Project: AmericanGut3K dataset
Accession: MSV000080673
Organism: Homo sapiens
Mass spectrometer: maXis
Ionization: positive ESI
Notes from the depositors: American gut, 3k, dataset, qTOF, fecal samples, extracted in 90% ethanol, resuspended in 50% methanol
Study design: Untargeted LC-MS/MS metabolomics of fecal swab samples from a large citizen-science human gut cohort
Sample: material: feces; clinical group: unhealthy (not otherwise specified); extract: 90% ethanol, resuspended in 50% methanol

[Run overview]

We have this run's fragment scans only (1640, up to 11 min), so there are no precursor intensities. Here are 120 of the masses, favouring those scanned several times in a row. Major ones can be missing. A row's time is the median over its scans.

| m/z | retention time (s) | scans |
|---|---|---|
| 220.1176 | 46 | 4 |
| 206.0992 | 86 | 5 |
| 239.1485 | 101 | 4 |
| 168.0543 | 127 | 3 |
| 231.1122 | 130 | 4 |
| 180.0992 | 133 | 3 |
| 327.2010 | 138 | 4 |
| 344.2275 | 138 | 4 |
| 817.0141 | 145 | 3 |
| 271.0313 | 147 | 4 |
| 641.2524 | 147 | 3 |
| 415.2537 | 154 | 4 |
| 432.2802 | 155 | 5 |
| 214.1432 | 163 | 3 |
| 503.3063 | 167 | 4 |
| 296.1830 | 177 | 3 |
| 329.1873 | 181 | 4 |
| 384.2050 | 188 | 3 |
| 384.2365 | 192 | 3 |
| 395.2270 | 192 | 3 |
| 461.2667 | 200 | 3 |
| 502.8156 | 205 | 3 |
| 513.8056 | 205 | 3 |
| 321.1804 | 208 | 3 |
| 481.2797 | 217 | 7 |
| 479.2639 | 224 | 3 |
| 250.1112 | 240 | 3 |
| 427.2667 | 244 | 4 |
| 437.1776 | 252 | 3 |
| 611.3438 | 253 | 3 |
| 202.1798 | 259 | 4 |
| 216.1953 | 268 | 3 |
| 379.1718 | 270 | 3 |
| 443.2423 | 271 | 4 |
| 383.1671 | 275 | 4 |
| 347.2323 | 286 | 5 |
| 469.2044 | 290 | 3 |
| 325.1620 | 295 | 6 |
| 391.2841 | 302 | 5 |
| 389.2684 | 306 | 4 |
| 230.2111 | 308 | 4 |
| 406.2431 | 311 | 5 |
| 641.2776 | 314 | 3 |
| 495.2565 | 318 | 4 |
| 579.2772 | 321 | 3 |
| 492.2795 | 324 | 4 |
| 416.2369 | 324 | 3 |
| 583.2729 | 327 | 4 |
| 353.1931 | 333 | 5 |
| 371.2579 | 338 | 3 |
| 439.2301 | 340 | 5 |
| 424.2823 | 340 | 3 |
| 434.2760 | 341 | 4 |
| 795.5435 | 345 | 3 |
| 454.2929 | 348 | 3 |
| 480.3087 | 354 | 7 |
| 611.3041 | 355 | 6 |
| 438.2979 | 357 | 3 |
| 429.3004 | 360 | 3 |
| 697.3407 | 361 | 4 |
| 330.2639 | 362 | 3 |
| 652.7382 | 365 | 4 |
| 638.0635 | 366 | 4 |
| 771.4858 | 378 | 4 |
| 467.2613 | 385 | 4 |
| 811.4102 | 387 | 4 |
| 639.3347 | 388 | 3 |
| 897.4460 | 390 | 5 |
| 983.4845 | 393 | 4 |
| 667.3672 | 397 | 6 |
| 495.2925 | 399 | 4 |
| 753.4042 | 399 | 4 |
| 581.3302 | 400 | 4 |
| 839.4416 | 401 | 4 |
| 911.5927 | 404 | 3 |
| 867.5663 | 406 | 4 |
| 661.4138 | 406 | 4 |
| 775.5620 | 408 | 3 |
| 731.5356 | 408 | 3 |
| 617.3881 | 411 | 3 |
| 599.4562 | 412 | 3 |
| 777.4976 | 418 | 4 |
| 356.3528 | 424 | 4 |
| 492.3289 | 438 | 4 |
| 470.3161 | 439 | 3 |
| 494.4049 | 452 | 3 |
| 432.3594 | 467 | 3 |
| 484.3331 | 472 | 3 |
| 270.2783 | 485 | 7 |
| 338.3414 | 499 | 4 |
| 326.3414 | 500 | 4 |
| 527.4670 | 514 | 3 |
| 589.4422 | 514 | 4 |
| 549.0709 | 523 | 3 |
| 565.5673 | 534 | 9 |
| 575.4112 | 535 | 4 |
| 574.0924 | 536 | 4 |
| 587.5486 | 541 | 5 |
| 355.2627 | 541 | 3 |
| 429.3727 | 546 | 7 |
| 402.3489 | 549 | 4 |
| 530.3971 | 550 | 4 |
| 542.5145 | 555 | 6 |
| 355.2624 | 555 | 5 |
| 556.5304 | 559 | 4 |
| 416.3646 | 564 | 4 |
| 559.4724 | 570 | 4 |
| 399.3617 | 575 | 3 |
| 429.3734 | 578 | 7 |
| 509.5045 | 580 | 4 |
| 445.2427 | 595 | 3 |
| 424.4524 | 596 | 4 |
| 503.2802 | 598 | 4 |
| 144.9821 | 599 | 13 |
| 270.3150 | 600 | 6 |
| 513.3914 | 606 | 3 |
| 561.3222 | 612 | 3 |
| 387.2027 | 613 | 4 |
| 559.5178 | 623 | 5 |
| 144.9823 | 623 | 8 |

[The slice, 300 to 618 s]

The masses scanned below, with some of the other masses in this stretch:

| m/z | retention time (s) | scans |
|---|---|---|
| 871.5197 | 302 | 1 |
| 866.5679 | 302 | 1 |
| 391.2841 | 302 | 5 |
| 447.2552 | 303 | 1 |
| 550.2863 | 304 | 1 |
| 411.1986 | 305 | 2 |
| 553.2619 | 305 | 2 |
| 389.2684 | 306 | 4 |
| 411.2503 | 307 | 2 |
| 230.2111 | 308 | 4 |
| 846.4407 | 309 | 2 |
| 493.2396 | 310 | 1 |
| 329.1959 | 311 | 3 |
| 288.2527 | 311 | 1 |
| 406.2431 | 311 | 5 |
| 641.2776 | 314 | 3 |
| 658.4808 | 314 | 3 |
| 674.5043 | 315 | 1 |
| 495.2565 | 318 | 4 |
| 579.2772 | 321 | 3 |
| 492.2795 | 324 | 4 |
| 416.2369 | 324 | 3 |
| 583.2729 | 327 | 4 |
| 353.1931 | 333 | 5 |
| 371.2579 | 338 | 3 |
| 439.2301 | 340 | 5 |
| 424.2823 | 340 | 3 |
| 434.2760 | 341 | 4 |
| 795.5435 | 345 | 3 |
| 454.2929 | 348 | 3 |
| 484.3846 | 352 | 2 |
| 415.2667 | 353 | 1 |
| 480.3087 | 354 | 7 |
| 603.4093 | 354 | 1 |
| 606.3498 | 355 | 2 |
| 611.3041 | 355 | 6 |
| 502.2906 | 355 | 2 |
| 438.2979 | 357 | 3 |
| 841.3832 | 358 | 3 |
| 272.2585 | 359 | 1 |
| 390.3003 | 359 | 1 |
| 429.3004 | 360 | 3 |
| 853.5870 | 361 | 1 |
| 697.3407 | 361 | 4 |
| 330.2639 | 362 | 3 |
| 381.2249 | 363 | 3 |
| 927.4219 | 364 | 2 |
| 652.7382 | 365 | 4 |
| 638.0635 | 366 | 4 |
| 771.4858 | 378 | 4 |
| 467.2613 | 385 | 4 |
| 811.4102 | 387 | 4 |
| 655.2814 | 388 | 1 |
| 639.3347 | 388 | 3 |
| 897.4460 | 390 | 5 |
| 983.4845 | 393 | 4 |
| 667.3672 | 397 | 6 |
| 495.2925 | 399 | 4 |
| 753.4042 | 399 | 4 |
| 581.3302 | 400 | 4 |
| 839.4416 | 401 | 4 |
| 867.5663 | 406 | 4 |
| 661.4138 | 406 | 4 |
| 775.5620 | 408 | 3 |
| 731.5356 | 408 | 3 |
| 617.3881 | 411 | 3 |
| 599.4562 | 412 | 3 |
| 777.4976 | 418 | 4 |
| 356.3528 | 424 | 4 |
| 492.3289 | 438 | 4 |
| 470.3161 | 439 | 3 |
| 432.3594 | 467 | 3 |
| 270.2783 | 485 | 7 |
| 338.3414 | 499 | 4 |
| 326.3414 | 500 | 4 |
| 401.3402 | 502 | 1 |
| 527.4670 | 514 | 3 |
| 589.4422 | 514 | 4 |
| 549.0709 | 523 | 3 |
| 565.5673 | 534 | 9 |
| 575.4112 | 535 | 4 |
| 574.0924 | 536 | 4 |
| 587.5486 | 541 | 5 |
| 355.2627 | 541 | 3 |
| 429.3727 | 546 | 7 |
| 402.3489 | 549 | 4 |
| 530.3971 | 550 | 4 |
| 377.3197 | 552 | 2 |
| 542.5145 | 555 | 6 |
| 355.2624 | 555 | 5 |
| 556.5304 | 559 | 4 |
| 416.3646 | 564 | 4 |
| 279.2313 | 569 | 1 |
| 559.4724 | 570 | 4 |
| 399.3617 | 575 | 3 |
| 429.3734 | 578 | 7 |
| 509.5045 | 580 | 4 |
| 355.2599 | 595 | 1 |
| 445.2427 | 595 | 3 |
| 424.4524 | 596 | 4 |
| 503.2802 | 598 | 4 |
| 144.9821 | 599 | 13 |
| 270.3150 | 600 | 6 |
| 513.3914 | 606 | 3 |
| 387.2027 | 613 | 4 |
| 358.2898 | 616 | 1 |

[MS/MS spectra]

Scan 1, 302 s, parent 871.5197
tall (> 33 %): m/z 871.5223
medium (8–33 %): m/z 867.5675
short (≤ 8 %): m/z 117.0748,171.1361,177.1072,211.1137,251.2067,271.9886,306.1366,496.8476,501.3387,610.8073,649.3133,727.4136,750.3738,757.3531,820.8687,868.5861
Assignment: Best ion formula, uncertain: C40H80NaO18+. Another ion of the same compound would help confirm this.

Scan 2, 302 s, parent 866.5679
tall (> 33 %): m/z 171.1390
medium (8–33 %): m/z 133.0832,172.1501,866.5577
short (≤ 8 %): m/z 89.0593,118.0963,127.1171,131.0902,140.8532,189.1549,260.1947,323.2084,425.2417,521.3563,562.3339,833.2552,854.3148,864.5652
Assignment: Best ion formula, uncertain: C40H84NO18+. A better scan would help confirm this.

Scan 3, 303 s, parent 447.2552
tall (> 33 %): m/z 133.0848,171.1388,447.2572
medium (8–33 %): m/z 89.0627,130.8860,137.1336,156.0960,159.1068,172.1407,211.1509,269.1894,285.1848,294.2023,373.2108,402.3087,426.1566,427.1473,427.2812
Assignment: Best ion formula, uncertain: C20H40NaO9+. Another ion of the same compound would help confirm this.

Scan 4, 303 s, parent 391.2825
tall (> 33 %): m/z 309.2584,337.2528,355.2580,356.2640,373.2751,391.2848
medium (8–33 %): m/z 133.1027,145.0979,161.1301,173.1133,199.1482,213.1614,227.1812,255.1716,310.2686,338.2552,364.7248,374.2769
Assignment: Ion formula C24H39O4+; adduct and structure open. A better scan would help confirm this.

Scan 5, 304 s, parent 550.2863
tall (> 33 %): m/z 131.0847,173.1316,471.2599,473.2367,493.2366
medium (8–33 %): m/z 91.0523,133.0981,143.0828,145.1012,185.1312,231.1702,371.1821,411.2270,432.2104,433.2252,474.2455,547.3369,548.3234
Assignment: Best ion formula, uncertain: C25H44NO12+. (p = 0.82).
Annotated peaks:
- 474.2455 C23H38O10+•
- 473.2367 C23H37O10+ loss of C2H7NO2
- 471.2599 C24H39O9+ loss of CH5NO3
- 433.2252 C17H37O12+
- 185.1312 C14H17+
- 173.1316 C13H17+
- 145.1012 C11H13+
- 131.0847 C10H11+

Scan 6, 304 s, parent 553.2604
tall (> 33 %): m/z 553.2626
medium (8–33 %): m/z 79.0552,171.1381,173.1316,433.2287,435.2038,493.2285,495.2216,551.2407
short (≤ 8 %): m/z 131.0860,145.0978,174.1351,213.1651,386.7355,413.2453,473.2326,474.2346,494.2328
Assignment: Best ion formula, uncertain: C26H42NaO11+. A better scan would help confirm this.

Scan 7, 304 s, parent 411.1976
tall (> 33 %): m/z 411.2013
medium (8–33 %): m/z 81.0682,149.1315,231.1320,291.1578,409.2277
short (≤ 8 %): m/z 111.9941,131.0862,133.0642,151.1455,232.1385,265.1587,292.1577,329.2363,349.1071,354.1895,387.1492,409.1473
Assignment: Mass differences fit C6H12O6 to 231.1320. Low-mass fragments fit 149.1315 C11H17+, 131.0862 C10H11+.

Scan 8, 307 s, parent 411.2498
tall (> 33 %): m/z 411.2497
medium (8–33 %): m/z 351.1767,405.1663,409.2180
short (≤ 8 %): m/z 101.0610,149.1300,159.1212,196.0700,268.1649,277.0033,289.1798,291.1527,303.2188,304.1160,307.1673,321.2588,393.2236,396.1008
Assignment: Best ion formula, uncertain: C24H36NaO4+. A better scan would help confirm this.

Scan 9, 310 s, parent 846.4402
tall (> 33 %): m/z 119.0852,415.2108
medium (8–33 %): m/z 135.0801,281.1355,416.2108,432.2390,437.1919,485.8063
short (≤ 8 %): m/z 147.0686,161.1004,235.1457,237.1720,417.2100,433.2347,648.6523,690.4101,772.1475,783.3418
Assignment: Best ion formula, uncertain: C48H64NO12+. Another ion of the same compound would help confirm this. (p = 0.72).
Annotated peaks:
- 437.1919 C33H25O+
- 433.2347 C28H33O4+
- 432.2390 C24H34NO6+
- 417.2100 C20H33O9+
- 416.2108 C16H34NO11+
- 415.2108 C24H31O6+
- 135.0801 C9H11O+
- 119.0852 C9H11+

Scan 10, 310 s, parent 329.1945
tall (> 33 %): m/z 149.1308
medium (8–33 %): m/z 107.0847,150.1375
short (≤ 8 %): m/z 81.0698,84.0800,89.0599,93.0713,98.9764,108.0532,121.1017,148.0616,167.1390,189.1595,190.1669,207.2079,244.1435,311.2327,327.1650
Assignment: Ion formula C17H29O6+; adduct and structure open. A better scan would help confirm this. Much of the strong signal is not assigned to this ion.

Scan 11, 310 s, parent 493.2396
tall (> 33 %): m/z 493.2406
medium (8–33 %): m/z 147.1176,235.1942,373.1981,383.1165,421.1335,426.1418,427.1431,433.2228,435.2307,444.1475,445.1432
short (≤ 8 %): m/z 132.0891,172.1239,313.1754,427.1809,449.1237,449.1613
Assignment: Best ion formula, uncertain: C24H38NaO9+. A better scan would help confirm this.

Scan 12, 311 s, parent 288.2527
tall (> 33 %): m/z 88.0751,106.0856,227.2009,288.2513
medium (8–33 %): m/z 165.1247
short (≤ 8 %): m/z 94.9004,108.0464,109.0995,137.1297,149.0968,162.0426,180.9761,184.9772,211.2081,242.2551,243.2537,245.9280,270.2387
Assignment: Tentatively CCCCCCCCCCCCCNC(CO)C(=O)O or a related isomer (C16H33NO3, [M+H]+). A better scan would help confirm this. (p = 0.69).
Ranked candidates for C16H33NO3 [M+H]+:
- CCCCCCCCCCCCCNC(CO)C(=O)O (0.09)
- 2-(dodecylamino)-4-hydroxybutanoic acid, CCCCCCCCCCCCNC(CCO)C(=O)O (0.06)
- something else (0.85)
Annotated peaks:
- 288.2513 C16H34NO3+ (precursor)
- 227.2009 C14H27O2+ loss of C2H7NO
- 106.0856 C4H12NO2+
- 88.0751 C4H10NO+

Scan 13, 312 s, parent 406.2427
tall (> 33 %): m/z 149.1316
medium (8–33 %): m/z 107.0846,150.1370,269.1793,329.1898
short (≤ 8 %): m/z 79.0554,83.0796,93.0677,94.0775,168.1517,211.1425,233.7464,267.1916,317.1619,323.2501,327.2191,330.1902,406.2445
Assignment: Best ion formula, uncertain: C19H36NO8+. A better scan would help confirm this. (p = 0.79).
Annotated peaks:
- 406.2445 C19H36NO8+ (precursor)
- 149.1316 C11H17+
- 107.0846 C8H11+

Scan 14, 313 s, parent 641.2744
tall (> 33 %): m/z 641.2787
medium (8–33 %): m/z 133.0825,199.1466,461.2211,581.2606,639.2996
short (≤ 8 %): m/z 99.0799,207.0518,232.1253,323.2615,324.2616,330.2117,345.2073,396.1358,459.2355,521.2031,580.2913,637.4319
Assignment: No annotation.

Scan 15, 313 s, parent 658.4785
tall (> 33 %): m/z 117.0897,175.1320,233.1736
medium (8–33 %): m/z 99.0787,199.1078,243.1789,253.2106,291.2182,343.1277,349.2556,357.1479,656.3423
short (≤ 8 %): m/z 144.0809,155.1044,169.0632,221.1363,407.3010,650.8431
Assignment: Low-mass fragments fit 144.0809 C10H10N+.

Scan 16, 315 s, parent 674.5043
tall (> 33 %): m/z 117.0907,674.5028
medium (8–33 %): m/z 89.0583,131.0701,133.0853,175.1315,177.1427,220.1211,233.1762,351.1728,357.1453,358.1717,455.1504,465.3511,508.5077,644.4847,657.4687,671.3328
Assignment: Ion formula C33H72NO12+; adduct and structure open. A better scan would help confirm this.

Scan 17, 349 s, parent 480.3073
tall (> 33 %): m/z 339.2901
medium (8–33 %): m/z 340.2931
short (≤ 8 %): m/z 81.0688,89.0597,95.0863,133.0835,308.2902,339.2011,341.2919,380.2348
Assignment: [M+H]+ of LPE 18:1, C23H46NO7P (rule-based lipid annotation).
Annotated peaks:
- 339.2901 C21H39O3+

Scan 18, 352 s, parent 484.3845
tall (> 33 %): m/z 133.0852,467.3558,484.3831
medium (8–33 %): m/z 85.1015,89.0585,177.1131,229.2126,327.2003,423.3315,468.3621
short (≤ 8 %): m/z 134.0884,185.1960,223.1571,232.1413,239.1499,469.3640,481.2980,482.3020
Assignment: Best ion formula, uncertain: C24H54NO8+. A better scan would help confirm this. (p = 0.70).
Ranked candidates for C24H50O8 [M+NH4]+:
- CCCCCCCCCCOCCOCCOCCOCCOCCOCCOCCO (0.24)
- something else (0.76)
Annotated peaks:
- 484.3831 C24H54NO8+ (precursor)
- 467.3558 C24H51O8+ loss of NH3
- 423.3315 C22H47O7+ loss of C2H7NO
- 327.2003 C14H31O8+
- 239.1499 C10H23O6+
- 133.0852 C6H13O3+
- 85.1015 C6H13+

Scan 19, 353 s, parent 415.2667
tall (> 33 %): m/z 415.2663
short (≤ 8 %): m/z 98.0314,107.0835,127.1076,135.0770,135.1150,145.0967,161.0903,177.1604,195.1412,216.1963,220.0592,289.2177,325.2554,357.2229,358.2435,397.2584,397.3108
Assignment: Best ion formula, uncertain: C22H39O7+. A better scan would help confirm this.

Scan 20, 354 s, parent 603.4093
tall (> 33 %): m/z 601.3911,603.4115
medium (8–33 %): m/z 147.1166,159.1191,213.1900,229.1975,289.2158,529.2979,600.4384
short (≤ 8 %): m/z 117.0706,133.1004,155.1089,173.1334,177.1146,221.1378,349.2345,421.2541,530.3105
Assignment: Low-mass fragments fit 147.1166 C11H15+, 133.1004 C10H13+, 117.0706 C9H9+.

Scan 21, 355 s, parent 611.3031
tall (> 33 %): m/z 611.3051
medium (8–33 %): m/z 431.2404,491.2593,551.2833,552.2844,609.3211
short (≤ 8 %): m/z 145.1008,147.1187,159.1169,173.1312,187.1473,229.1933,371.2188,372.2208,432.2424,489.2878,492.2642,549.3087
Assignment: Best ion formula, uncertain: C29H48NaO12+. A better scan would help confirm this. (p = 0.81).
Annotated peaks:
- 611.3051 C29H48NaO12+ (precursor)
- 491.2593 C25H40NaO8+
- 489.2878 C21H45O12+
- 431.2404 C23H36NaO6+
- 371.2188 C21H32NaO4+
- 187.1473 C14H19+
- 173.1312 C13H17+
- 159.1169 C12H15+
- 145.1008 C11H13+

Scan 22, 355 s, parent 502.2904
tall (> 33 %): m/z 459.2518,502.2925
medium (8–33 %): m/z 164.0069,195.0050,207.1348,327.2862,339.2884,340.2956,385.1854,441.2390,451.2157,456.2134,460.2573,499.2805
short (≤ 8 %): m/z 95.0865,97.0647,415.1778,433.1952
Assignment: Appears at about the same time as scan 17, and the two masses fit one molecule, C23H46NO7P, as [M+H]+ there and [M+Na]+ here. That would make the ion C23H46NNaO7P+.

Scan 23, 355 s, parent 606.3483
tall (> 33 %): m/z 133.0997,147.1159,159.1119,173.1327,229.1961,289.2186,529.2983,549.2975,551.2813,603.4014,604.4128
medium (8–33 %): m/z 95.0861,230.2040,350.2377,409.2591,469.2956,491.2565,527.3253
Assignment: Best ion formula, uncertain: C29H52NO12+. A better scan would help confirm this.

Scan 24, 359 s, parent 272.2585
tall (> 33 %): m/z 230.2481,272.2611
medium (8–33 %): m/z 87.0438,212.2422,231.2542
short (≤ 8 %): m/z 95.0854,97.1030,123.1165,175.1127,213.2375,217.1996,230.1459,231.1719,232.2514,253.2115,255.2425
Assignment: Mass differences fit C2H2O to 230.2481. Low-mass fragments fit 87.0438 C4H7O2+.

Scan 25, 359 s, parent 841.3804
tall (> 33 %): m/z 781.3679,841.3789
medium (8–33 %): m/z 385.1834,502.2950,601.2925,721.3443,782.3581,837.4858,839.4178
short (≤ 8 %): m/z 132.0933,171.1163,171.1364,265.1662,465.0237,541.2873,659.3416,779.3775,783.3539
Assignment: Best ion formula, uncertain: C41H54N8NaO10+. A better scan would help confirm this. (p = 0.71).
Annotated peaks:
- 841.3789 C41H54N8NaO10+ (precursor)
- 782.3581 C40H51N6NaO9+•
- 781.3679 C41H49N8O8+
- 171.1163 C13H15+
- 132.0933 C10H12+•

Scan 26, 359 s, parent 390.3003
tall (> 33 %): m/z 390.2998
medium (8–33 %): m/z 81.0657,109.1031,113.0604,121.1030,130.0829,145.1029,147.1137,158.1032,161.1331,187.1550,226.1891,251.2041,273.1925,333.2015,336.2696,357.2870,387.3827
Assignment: Ion formula C24H40NO3+; adduct and structure open.

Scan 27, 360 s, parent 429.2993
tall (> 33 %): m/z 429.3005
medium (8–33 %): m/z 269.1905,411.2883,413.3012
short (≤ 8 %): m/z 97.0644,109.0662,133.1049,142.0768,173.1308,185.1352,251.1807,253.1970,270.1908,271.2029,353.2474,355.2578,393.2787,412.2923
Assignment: Ion formula C27H41O4+; adduct and structure open. A better scan would help confirm this. (p = 0.93).
Ranked candidates for C27H40O4 [M+H]+:
- CC1COC2(OC3CC4C5CC(O)C6CC=CCC6(C)C5CCC4(C)C3C2C)C(=O)C1 (0.08)
- Bufospirostenin A, C=C1CCC2(OC1)OC1CC3C4CC=C5CC(O)CC5C(C)(O)C4CCC3(C)C1C2C (0.08)
- C=C1COC2(OC3CC4C5CC=C6CC(O)CCC6(C)C5CCC4(C)C3C2C)C(O)C1 (in silico) (0.03)
- C=C1CCC(O)CC1=CC=C1CCCC2(C)C1CCC2C(C)C1CC(O)(C2CC2)OO1 (0.03)
- something else (0.78)
Annotated peaks:
- 411.2883 C27H39O3+ loss of H2O
- 393.2787 C27H37O2+ loss of 2 H2O
- 353.2474 C24H33O2+ loss of C3H8O2
- 269.1905 C19H25O+
- 97.0644 C6H9O+

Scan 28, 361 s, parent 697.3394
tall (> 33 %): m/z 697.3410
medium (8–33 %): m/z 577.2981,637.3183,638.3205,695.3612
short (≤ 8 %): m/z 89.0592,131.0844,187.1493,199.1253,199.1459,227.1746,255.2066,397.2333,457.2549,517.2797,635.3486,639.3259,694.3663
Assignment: Best ion formula, uncertain: C33H54NaO14+. A better scan would help confirm this. (p = 0.80).
Annotated peaks:
- 697.3410 C33H54NaO14+ (precursor)
- 637.3183 C31H50NaO12+ loss of C2H4O2
- 457.2549 C25H38NaO6+
- 397.2333 C23H34NaO4+
- 131.0844 C10H11+
- 89.0592 C4H9O2+

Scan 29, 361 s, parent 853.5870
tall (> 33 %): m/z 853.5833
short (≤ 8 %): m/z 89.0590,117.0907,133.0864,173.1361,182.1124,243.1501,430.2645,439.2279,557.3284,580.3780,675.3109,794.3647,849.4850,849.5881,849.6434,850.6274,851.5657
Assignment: Best ion formula, uncertain: C42H86NaO15+. Another ion of the same compound would help confirm this.

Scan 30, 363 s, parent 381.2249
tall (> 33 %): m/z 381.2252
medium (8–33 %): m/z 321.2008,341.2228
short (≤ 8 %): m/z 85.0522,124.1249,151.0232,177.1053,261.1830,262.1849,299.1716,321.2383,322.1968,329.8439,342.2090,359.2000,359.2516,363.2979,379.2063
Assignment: Best ion formula, uncertain: C19H34NaO6+.

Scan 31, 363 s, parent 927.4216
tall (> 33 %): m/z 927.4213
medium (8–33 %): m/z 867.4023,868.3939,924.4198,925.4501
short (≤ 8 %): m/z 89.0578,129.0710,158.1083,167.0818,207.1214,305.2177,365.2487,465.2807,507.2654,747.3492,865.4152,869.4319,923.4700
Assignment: Mass differences fit C2H4O2 to 867.4023.

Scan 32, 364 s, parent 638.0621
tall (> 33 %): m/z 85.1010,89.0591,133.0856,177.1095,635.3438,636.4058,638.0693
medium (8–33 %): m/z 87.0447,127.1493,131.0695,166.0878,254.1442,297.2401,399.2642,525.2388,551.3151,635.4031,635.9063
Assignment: Low-mass fragments fit 89.0591 C4H9O2+, 87.0447 C4H7O2+, 85.1010 C6H13+.

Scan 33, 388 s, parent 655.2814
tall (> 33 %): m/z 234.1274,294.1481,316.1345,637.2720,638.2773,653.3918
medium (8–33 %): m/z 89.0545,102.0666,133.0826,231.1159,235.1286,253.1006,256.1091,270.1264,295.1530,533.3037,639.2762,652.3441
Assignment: Candidate ion formulas, none certain: C41H39N2O6+, score 0.18. Mass differences fit H2O to 637.2720.

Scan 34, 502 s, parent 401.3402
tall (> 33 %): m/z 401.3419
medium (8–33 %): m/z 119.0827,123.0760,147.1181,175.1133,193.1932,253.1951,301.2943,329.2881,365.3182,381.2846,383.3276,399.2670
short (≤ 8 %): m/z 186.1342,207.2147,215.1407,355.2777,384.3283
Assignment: Ion formula C27H45O2+; adduct and structure open. A better scan would help confirm this.

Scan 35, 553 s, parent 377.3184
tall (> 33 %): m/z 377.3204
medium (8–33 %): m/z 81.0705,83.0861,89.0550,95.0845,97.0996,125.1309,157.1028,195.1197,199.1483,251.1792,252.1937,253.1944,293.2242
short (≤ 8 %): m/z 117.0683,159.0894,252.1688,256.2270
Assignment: Ion formula C28H41+; adduct and structure open. A better scan would help confirm this.

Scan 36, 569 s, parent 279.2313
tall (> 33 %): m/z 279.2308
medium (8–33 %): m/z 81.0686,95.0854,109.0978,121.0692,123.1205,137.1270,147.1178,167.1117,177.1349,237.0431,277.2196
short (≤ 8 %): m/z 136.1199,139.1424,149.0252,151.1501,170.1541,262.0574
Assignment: Ion formula C18H31O2+; adduct and structure open.

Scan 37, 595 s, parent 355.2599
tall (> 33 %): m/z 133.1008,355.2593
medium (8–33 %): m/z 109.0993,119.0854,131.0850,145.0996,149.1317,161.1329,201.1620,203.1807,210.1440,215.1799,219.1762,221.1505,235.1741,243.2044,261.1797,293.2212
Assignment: Best ion formula, uncertain: C22H36NaO2+. A better scan would help confirm this.

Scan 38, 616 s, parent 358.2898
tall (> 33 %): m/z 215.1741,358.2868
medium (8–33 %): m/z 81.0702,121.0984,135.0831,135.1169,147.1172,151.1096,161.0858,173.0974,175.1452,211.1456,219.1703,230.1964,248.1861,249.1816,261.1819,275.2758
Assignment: Low-mass fragments fit 147.1172 C11H15+, 135.1169 C10H15+, 81.0702 C6H9+.

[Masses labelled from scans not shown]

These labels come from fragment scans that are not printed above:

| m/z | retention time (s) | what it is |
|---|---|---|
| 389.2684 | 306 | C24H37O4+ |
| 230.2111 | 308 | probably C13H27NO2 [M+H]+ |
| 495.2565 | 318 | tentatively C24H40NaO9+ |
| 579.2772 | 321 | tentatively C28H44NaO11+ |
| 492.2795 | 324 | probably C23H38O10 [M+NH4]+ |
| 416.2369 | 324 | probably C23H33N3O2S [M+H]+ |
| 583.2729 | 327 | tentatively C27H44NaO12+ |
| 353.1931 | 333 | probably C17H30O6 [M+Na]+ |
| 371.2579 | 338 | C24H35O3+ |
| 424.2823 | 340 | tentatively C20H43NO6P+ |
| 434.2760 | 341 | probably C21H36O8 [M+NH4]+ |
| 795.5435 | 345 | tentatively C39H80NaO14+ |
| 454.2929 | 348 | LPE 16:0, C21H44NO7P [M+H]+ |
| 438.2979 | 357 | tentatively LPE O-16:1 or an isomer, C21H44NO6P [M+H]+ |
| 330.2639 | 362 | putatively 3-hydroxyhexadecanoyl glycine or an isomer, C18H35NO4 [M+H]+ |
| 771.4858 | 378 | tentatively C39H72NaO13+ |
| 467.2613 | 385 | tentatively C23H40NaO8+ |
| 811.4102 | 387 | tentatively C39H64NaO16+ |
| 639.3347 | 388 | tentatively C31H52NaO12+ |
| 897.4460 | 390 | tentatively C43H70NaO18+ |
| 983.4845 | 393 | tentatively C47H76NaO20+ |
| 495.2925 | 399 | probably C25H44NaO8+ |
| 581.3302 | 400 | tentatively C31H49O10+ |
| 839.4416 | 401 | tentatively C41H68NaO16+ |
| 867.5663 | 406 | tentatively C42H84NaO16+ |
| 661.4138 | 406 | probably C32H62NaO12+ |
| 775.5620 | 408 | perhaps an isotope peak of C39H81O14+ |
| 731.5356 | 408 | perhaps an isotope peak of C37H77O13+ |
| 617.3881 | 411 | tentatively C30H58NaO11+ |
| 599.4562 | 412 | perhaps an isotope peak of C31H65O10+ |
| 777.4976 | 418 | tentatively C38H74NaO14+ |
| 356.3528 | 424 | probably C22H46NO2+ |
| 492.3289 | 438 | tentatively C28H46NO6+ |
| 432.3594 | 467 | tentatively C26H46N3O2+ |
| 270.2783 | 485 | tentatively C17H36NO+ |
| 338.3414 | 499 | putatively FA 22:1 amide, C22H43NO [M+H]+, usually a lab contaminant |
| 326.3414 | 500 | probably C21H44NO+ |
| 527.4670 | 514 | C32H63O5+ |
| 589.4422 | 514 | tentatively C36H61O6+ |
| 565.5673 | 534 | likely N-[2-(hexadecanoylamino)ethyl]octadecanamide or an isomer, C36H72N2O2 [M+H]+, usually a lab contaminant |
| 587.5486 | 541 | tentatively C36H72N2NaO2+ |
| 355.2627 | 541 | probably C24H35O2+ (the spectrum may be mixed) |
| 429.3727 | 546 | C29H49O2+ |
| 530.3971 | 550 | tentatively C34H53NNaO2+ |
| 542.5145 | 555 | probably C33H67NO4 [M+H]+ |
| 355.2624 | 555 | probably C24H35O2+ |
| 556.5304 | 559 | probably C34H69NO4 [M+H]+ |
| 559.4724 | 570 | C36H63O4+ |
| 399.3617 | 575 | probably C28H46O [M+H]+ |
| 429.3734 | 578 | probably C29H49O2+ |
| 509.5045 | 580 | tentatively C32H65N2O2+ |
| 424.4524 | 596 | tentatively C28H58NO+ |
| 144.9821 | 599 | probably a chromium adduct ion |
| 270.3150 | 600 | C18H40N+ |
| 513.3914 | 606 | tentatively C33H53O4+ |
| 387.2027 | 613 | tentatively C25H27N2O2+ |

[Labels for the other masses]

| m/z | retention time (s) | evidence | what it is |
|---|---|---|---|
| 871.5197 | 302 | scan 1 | tentatively C40H80NaO18+ |
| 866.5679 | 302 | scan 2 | tentatively C40H84NO18+ |
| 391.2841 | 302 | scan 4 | probably C24H39O4+ |
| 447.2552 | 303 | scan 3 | tentatively C20H40NaO9+ |
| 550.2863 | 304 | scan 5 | tentatively C25H44NO12+ |
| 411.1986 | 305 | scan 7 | unassigned |
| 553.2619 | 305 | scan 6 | tentatively C26H42NaO11+ |
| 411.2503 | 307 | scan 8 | tentatively C24H36NaO4+ |
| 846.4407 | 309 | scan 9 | tentatively C48H64NO12+ |
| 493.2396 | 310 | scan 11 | tentatively C24H38NaO9+ |
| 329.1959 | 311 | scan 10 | probably C17H29O6+ (the spectrum may be mixed) |
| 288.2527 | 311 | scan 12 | tentatively CCCCCCCCCCCCCNC(CO)C(=O)O or an isomer, C16H33NO3 [M+H]+ |
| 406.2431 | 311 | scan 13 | tentatively C19H36NO8+ |
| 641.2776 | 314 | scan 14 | unassigned |
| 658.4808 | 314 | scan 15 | unassigned |
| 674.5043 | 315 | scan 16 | probably C33H72NO12+ |
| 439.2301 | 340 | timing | probably [M+Na]+ of the molecule that gives 434.2760 (C21H36O8) |
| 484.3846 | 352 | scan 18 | tentatively C24H54NO8+ |
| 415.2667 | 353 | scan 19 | tentatively C22H39O7+ |
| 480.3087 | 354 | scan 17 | LPE 18:1, C23H46NO7P [M+H]+ |
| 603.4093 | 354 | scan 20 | unassigned |
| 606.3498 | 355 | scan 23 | tentatively C29H52NO12+ |
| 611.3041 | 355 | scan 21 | tentatively C29H48NaO12+ |
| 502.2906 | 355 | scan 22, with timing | probably [M+Na]+ of the molecule that gives 480.3087 (LPE 18:1) |
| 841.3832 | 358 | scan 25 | tentatively C41H54N8NaO10+ |
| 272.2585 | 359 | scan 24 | unassigned |
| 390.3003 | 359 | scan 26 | probably C24H40NO3+ |
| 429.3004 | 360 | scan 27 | probably C27H41O4+ |
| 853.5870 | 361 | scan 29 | tentatively C42H86NaO15+ |
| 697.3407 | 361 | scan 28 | tentatively C33H54NaO14+ |
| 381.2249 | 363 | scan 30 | tentatively C19H34NaO6+ |
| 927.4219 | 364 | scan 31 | unassigned |
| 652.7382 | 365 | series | probably an ethoxylated polymer, one of a series 44.026 Da apart in neutral mass |
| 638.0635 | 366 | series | probably an ethoxylated polymer, one of a series 44.026 Da apart in neutral mass |
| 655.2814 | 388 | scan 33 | unassigned |
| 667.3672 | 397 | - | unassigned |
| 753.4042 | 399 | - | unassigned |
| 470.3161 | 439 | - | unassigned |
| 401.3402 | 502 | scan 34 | probably C27H45O2+ |
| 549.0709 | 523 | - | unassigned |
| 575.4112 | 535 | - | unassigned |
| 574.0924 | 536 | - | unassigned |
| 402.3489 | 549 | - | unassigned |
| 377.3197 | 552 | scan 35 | probably C28H41+ |
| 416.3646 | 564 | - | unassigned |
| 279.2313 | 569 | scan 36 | probably C18H31O2+ |
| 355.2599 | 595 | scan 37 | tentatively C22H36NaO2+ |
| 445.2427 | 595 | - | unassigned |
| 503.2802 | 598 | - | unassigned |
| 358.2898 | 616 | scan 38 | unassigned |

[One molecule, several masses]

- At 341 s, 2 masses probably come from one molecule, C21H36O8: 434.2760 [M+NH4]+ and 439.2301 [M+Na]+.
- At 354 s, 2 masses probably come from one molecule, LPE 18:1 (C23H46NO7P): 480.3087 [M+H]+ and 502.2906 [M+Na]+.